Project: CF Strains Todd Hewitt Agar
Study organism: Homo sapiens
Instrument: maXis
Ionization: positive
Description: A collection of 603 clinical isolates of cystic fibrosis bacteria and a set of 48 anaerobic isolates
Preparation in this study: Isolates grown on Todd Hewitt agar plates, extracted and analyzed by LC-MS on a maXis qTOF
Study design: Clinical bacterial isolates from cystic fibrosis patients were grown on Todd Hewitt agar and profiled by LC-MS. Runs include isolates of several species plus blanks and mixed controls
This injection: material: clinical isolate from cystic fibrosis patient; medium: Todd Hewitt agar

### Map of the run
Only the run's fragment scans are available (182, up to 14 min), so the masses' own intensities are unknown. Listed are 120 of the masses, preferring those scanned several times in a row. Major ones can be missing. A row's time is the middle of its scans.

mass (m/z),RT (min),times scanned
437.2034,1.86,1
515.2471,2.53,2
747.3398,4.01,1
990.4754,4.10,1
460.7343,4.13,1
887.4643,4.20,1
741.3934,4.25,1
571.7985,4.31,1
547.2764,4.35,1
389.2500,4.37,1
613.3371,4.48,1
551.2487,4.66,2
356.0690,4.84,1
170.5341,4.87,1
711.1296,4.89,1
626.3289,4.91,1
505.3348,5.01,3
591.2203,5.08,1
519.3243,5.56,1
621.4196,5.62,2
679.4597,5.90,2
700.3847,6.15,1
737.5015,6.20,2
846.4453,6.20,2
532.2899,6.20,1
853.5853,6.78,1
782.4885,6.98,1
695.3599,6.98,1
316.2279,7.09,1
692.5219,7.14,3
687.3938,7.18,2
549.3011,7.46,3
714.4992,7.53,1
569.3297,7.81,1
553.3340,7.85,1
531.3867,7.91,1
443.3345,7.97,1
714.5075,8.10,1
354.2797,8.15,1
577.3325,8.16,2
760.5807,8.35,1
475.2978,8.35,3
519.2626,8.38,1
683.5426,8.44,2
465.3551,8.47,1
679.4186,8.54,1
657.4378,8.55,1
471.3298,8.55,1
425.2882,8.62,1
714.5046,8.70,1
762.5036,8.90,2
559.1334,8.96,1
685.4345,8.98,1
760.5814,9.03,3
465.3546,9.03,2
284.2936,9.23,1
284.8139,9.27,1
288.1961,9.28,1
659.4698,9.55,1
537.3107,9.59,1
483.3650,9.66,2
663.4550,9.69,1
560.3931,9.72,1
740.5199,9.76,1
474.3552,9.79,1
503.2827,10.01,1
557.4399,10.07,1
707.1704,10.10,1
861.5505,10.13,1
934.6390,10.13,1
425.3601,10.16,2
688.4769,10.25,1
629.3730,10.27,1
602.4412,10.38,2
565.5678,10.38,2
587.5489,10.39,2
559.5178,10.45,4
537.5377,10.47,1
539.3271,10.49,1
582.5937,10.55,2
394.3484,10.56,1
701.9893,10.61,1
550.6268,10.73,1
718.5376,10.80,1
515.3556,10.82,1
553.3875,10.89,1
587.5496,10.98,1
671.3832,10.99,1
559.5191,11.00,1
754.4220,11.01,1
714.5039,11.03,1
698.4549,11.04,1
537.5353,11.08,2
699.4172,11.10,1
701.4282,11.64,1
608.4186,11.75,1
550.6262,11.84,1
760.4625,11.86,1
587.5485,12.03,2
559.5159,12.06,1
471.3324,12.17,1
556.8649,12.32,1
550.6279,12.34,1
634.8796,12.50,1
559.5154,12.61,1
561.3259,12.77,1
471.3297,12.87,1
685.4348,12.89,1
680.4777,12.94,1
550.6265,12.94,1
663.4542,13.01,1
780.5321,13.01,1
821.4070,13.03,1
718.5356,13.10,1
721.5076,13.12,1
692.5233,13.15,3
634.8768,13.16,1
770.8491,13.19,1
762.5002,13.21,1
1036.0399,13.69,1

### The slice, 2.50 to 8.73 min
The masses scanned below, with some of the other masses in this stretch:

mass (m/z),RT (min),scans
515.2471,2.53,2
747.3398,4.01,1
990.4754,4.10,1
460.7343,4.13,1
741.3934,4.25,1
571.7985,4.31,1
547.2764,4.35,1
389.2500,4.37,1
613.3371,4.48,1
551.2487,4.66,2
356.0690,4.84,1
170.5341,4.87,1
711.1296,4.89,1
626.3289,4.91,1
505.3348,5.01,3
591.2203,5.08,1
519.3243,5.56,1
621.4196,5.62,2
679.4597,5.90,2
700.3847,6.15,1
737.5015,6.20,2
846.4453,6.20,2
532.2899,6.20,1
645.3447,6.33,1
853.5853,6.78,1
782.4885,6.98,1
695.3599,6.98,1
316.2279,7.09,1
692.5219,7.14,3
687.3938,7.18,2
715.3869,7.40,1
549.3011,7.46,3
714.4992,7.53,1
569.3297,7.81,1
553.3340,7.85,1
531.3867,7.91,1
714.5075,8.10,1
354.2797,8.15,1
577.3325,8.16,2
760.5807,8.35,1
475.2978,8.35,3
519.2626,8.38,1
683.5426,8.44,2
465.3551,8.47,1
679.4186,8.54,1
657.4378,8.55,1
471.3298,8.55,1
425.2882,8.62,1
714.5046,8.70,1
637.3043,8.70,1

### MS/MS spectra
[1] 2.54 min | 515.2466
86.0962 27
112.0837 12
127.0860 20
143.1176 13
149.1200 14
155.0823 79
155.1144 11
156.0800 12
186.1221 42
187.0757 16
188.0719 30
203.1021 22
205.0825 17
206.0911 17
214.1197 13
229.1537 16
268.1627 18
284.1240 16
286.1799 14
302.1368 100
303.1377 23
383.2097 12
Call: Likely formula C21H34N6O9 ([M+H]+, ion C21H35N6O9+). A better scan would help confirm this.
Peaks:
  m/z 86.0962 C5H12N+
  m/z 127.0860 C6H11N2O+
  m/z 143.1176 C7H15N2O+
  m/z 155.0823 C7H11N2O2+
  m/z 156.0800 C11H10N+
  m/z 186.1221 C8H16N3O2+
  m/z 187.0757 C12H11O2+
  m/z 206.0911 C10H12N3O2+
  m/z 229.1537 C11H21N2O3+
  m/z 284.1240 C12H18N3O5+
  m/z 286.1799 C18H24NO2+
  m/z 302.1368 C17H20NO4+
  m/z 383.2097 C14H31N4O8+
Structure candidates for C21H34N6O9 [M+H]+, most likely first:
  15% CC(C)C(NC(=O)C(N)CC(N)=O)C(=O)N1CCCC1C(=O)NCC(=O)NC(CCC(=O)O)C(=O)O (in silico)
  85% not listed

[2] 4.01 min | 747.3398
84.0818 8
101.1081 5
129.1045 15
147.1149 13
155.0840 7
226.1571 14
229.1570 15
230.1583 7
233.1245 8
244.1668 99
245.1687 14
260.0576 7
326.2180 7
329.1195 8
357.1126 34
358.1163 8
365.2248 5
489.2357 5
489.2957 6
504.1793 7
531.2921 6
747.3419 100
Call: By mass alone: 101.1081 C5H13N2+, 84.0818 C5H10N+.

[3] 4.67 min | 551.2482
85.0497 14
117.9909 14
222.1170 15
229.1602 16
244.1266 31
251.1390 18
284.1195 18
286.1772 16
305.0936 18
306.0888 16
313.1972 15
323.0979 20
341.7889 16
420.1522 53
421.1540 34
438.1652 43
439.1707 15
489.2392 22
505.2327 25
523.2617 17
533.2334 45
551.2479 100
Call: Mass differences fit H2O to 533.2334.

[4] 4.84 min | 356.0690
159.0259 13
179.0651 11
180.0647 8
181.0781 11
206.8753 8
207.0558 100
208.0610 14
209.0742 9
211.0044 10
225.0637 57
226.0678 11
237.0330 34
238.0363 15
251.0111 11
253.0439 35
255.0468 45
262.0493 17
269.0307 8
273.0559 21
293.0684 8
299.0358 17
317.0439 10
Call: Best ion formula, uncertain: C17H14N3O4S+.
Peaks:
  m/z 159.0259 C10H7S+
  m/z 180.0647 C9H10NO3+
  m/z 207.0558 C13H7N2O+
  m/z 211.0044 C9H7O4S+
  m/z 225.0637 C13H9N2O2+
  m/z 237.0330 C10H9N2O3S+
  m/z 251.0111 C10H7N2O4S+
  m/z 253.0439 C14H9N2OS+
  m/z 255.0468 C15H11O2S+
  m/z 273.0559 C15H13O3S+ (C2HN3O lost)
  m/z 299.0358 C16H11O4S+ (CH3N3 lost)
Structure candidates for C17H13N3O4S [M+H]+, most likely first:
  20% O=C(O)CNC(=O)CSC(=O)c1cccc2nc3ccccc3nc12 (in silico)
  80% not listed

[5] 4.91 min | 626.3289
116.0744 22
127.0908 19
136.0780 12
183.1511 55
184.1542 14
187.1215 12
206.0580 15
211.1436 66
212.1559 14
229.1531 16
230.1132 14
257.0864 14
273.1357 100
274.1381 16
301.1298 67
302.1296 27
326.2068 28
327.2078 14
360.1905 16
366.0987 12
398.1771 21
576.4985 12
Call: Likely formula C31H43N7O7 ([M+H]+, ion C31H44N7O7+). A better scan would help confirm this.
Peaks:
  m/z 187.1215 C12H15N2+
  m/z 211.1436 C11H19N2O2+
  m/z 229.1531 C11H21N2O3+
  m/z 257.0864 C9H13N4O5+
  m/z 301.1298 C15H17N4O3+
  m/z 366.0987 C20H16NO6+
  m/z 398.1771 C15H24N7O6+

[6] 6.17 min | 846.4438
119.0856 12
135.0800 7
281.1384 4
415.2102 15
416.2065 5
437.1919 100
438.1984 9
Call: Best ion formula, uncertain: C48H64NO12+. This ion alone may not settle the call.
Peaks:
  m/z 119.0856 C9H11+
  m/z 135.0800 C9H11O+
  m/z 281.1384 C15H21O5+
  m/z 415.2102 C24H31O6+
  m/z 416.2065 C23H30NO6+
  m/z 438.1984 C18H32NO11+

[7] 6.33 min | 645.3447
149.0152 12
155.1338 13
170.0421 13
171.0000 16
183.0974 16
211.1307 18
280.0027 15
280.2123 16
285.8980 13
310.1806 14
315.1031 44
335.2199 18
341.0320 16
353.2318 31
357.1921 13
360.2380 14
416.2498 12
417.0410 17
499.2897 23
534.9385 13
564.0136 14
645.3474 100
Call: Best ion formula, uncertain: C30H54NaO13+.

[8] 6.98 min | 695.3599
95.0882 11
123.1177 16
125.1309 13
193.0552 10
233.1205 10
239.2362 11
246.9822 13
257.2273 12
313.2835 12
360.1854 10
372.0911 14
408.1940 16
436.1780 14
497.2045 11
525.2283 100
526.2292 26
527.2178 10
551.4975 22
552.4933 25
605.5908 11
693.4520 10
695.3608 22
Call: By mass alone: 125.1309 C9H17+, 123.1177 C9H15+.

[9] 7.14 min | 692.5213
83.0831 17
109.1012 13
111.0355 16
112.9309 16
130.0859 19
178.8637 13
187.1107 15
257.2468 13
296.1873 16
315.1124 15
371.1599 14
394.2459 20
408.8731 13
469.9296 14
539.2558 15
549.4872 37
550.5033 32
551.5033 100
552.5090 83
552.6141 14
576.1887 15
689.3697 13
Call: Lipid: PE 32:0 (C37H74NO8P, [M+H]+). Sum composition; the individual chains are not resolved.
Peaks:
  m/z 109.1012 C8H13+
  m/z 130.0859 C6H12NO2+
  m/z 187.1107 C13H15O+
  m/z 257.2468 C16H33O2+
  m/z 549.4872 C35H65O4+
  m/z 551.5033 C35H67O4+

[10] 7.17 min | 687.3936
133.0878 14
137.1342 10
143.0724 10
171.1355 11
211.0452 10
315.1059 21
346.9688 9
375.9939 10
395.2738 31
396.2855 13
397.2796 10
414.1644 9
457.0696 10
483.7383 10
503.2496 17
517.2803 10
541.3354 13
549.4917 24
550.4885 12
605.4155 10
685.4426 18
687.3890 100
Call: Best ion formula, uncertain: C33H60NaO13+.

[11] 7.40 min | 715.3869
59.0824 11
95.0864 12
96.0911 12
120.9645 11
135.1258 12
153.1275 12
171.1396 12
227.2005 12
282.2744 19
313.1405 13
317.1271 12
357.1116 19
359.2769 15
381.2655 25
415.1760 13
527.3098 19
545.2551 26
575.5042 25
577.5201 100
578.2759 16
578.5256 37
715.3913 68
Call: Best ion formula, uncertain: C34H60NaO14+. A better scan would help confirm this.

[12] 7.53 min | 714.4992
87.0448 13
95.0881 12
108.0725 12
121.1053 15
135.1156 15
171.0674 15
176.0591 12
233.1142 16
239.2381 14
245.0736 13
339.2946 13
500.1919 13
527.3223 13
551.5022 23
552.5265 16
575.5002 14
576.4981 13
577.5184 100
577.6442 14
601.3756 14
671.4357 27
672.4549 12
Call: A weak lead: PE 32:0, C37H74NO8P, [M+Na]+. This ion alone may not settle the call.
Peaks:
  m/z 87.0448 C4H7O2+
  m/z 135.1156 C10H15+
  m/z 239.2381 C16H31O+
  m/z 575.5002 C35H68NaO4+
  m/z 672.4549 C34H68NNaO8P+ (C3H6 lost)

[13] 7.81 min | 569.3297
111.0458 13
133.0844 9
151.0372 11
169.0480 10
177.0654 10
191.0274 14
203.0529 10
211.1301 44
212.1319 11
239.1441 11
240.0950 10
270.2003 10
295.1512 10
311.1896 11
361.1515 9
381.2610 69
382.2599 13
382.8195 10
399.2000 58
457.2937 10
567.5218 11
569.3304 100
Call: Best ion formula, uncertain: C28H50NaO10+. A better scan would help confirm this.
Peaks:
  m/z 133.0844 C6H13O3+
  m/z 211.1301 C10H20NaO3+
  m/z 239.1441 C17H19O+
  m/z 569.3304 C28H50NaO10+ precursor

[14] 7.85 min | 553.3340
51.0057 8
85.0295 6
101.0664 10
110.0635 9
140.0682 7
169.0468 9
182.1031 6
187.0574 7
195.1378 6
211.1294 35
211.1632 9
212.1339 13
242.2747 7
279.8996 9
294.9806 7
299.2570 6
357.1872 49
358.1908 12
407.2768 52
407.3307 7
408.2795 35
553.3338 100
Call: The ion is C28H50NaO9+. A better scan would help confirm this.

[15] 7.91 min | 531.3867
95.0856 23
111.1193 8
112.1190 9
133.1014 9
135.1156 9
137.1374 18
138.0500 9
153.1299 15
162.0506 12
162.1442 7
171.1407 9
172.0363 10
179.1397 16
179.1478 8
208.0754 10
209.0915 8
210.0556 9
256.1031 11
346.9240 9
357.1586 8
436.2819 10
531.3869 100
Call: By mass alone: 133.1014 C10H13+, 95.0856 C7H11+.

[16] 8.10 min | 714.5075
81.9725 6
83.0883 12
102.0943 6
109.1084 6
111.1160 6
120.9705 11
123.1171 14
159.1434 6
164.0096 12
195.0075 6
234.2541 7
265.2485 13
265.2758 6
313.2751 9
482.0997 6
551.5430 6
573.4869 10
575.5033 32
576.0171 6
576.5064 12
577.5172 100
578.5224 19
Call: A weak lead: PE 34:3, C39H72NO8P, [M+H]+.
Peaks:
  m/z 111.1160 C8H15+
  m/z 123.1171 C9H15+
  m/z 164.0096 C4H7NO4P+
  m/z 573.4869 C37H65O4+
  m/z 575.5033 C37H67O4+
  m/z 577.5172 C37H69O4+

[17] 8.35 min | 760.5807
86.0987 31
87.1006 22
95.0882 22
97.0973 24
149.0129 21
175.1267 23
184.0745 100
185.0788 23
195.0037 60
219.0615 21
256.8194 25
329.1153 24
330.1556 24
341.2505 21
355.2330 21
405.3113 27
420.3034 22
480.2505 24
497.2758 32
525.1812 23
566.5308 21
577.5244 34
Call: [M+H]+ of PC 34:1, C42H82NO8P (rule-based lipid annotation).
Peaks:
  m/z 195.0037 C5H8O6P+
  m/z 219.0615 C5H16O7P+
  m/z 566.5308 C39H68NO+

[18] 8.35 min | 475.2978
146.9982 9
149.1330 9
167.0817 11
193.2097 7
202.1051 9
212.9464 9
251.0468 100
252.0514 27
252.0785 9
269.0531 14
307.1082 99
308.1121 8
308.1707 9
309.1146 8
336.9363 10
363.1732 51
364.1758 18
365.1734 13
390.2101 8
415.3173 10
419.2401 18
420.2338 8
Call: Tentatively bis(2,4-ditert-butylphenyl) hydrogen phosphate, CC(C)(C)c1ccc(OP(=O)(O)Oc2ccc(C(C)(C)C)cc2C(C)(C)C)c(C(C)(C)C)c1 (C28H43O4P, [M+H]+). Class: Organic phosphoric acids and derivatives.
Peaks:
  m/z 149.1330 C11H17+
  m/z 167.0817 C6H16O3P+
  m/z 307.1082 C16H20O4P+
  m/z 363.1732 C20H28O4P+
Structure candidates for C28H43O4P [M+H]+, most likely first:
  64% bis(2,4-ditert-butylphenyl) hydrogen phosphate, CC(C)(C)c1ccc(OP(=O)(O)Oc2ccc(C(C)(C)C)cc2C(C)(C)C)c(C(C)(C)C)c1
  36% not listed

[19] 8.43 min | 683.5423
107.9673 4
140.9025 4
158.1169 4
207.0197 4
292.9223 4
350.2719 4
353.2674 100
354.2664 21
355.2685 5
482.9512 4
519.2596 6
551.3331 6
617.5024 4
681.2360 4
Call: The ion is C38H76NaO8+. A better scan would help confirm this.

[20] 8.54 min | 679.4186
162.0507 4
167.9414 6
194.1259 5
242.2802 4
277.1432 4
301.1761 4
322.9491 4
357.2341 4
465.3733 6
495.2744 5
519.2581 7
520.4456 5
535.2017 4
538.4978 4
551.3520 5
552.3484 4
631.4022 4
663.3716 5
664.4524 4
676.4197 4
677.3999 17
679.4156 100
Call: The ion is C39H60NaO8+. This ion alone may not settle the call.

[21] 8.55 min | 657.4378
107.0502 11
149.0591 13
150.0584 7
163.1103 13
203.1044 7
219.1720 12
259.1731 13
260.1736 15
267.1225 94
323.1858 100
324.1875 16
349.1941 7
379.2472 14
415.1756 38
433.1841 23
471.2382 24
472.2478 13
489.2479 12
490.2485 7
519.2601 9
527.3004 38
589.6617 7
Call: Tentatively CC(C)(C)c1cc(CCC(=O)OCC(CO)(CO)COC(=O)CCc2cc(C(C)(C)C)c(O)c(C(C)(C)C)c2)cc(C(C)(C)C)c1O (C39H60O8, [M+H]+). Class: Benzene and substituted derivatives.
Peaks:
  m/z 149.0591 C9H9O2+
  m/z 163.1103 C11H15O+
  m/z 203.1044 C13H15O2+
  m/z 219.1720 C15H23O+
  m/z 267.1225 C14H19O5+
  m/z 323.1858 C18H27O5+
  m/z 349.1941 C27H25+
  m/z 379.2472 C22H35O5+
  m/z 415.1756 C23H27O7+
  m/z 433.1841 C23H29O8+
  m/z 471.2382 C27H35O7+
  m/z 489.2479 C27H37O8+
  m/z 527.3004 C31H43O7+
Structure candidates for C39H60O8 [M+H]+, most likely first:
  60% CC(C)(C)c1cc(CCC(=O)OCC(CO)(CO)COC(=O)CCc2cc(C(C)(C)C)c(O)c(C(C)(C)C)c2)cc(C(C)(C)C)c1O
  7% CC(C)(C)c1cc(CCC(=O)OCC(C)(COC(=O)CCc2cc(C(C)(C)C)c(O)c(C(C)(C)C)c2)C(O)O)cc(C(C)(C)C)c1O
  33% not listed

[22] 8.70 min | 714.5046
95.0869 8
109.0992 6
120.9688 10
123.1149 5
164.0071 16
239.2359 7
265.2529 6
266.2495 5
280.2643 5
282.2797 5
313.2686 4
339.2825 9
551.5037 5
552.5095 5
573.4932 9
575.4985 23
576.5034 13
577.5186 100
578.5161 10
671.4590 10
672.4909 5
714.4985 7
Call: Likely the lipid PE 32:0 (C37H74NO8P, [M+Na]+).
Peaks:
  m/z 120.9688 C2H2O4P+
  m/z 164.0071 C2H8NNaO4P+
  m/z 239.2359 C16H31O+
  m/z 265.2529 C18H33O+
  m/z 280.2643 C18H34NO+
  m/z 282.2797 C18H36NO+
  m/z 575.4985 C35H68NaO4+
  m/z 578.5161 C36H68NO4+
  m/z 671.4590 C35H69NaO8P+ (C2H5N lost)
  m/z 672.4909 C35H72NNaO7P+ (C2H2O lost)
  m/z 714.4985 C37H74NNaO8P+ precursor

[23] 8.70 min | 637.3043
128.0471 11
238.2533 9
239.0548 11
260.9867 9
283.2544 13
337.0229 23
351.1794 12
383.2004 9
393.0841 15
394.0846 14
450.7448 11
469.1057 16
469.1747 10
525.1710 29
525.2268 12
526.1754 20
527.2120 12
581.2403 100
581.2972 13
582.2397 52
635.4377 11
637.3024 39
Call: Best ion formula, uncertain: C23H46N6NaO13+. A better scan would help confirm this.
Peaks:
  m/z 128.0471 C7H7NNa+
  m/z 238.2533 C16H32N+
  m/z 525.1710 C15H30N6NaO13+
  m/z 527.2120 C17H36N4NaO13+
  m/z 581.2403 C19H38N6NaO13+ (C4H8 lost)
  m/z 581.2972 C22H46N4NaO12+ (CN2O lost)
  m/z 637.3024 C23H46N6NaO13+ precursor

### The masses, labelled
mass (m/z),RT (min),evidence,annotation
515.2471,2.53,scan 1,probably C21H34N6O9 [M+H]+
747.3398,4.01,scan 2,unknown
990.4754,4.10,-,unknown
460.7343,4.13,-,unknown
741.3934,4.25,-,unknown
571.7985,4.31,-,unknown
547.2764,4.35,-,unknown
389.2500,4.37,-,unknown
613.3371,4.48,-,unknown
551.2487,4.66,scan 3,unknown
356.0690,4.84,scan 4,tentatively C17H14N3O4S+
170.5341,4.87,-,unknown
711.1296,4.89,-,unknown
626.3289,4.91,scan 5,probably C31H43N7O7 [M+H]+
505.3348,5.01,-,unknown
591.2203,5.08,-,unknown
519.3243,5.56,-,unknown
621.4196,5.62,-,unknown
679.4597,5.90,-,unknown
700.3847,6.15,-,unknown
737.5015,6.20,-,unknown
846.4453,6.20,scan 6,tentatively C48H64NO12+
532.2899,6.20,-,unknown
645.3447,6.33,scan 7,tentatively C30H54NaO13+
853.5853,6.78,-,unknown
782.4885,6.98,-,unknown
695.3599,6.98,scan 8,unknown
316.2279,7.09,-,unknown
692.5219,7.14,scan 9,"PE 32:0, C37H74NO8P [M+H]+"
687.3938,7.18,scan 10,tentatively C33H60NaO13+
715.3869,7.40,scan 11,tentatively C34H60NaO14+
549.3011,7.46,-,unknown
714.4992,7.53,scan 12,"tentatively PE 32:0, C37H74NO8P [M+Na]+"
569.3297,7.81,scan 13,tentatively C28H50NaO10+
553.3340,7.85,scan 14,probably C28H50NaO9+
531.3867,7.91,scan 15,unknown
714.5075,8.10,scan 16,"tentatively PE 34:3, C39H72NO8P [M+H]+"
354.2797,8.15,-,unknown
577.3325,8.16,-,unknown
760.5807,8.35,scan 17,"PC 34:1, C42H82NO8P [M+H]+"
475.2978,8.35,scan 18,"tentatively bis(2,4-ditert-butylphenyl) hydrogen phosphate, C28H43O4P [M+H]+, usually a lab contaminant"
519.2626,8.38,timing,"probably [M+2Na-H]+ of the molecule that gives 475.2978 (C28H43O4P), usually a lab contaminant"
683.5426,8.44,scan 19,probably C38H76NaO8+
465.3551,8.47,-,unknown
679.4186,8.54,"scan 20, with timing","probably [M+Na]+ of the molecule that gives 657.4378 (C39H60O8), usually a lab contaminant"
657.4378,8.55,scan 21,"tentatively CC(C)(C)c1cc(CCC(=O)OCC(CO)(CO)COC(=O)CCc2cc(C(C)(C)C)c(O)c(C(C)(C)C)c2)cc(C(C)(C)C)c1O, C39H60O8 [M+H]+, usually a lab contaminant"
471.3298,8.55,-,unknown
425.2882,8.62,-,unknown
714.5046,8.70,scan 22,"likely PE 32:0, C37H74NO8P [M+Na]+"
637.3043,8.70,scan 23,tentatively C23H46N6NaO13+

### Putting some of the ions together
- At 8.35 min, 2 masses probably come from one molecule, tentatively bis(2,4-ditert-butylphenyl) hydrogen phosphate (C28H43O4P), usually a lab contaminant: 475.2978 [M+H]+ and 519.2626 [M+2Na-H]+.
- At 8.55 min, 2 masses probably come from one molecule, tentatively CC(C)(C)c1cc(CCC(=O)OCC(CO)(CO)COC(=O)CCc2cc(C(C)(C)C)c(O)c(C(C)(C)C)c2)cc(C(C)(C)C)c1O (C39H60O8), usually a lab contaminant: 657.4378 [M+H]+ and 679.4186 [M+Na]+.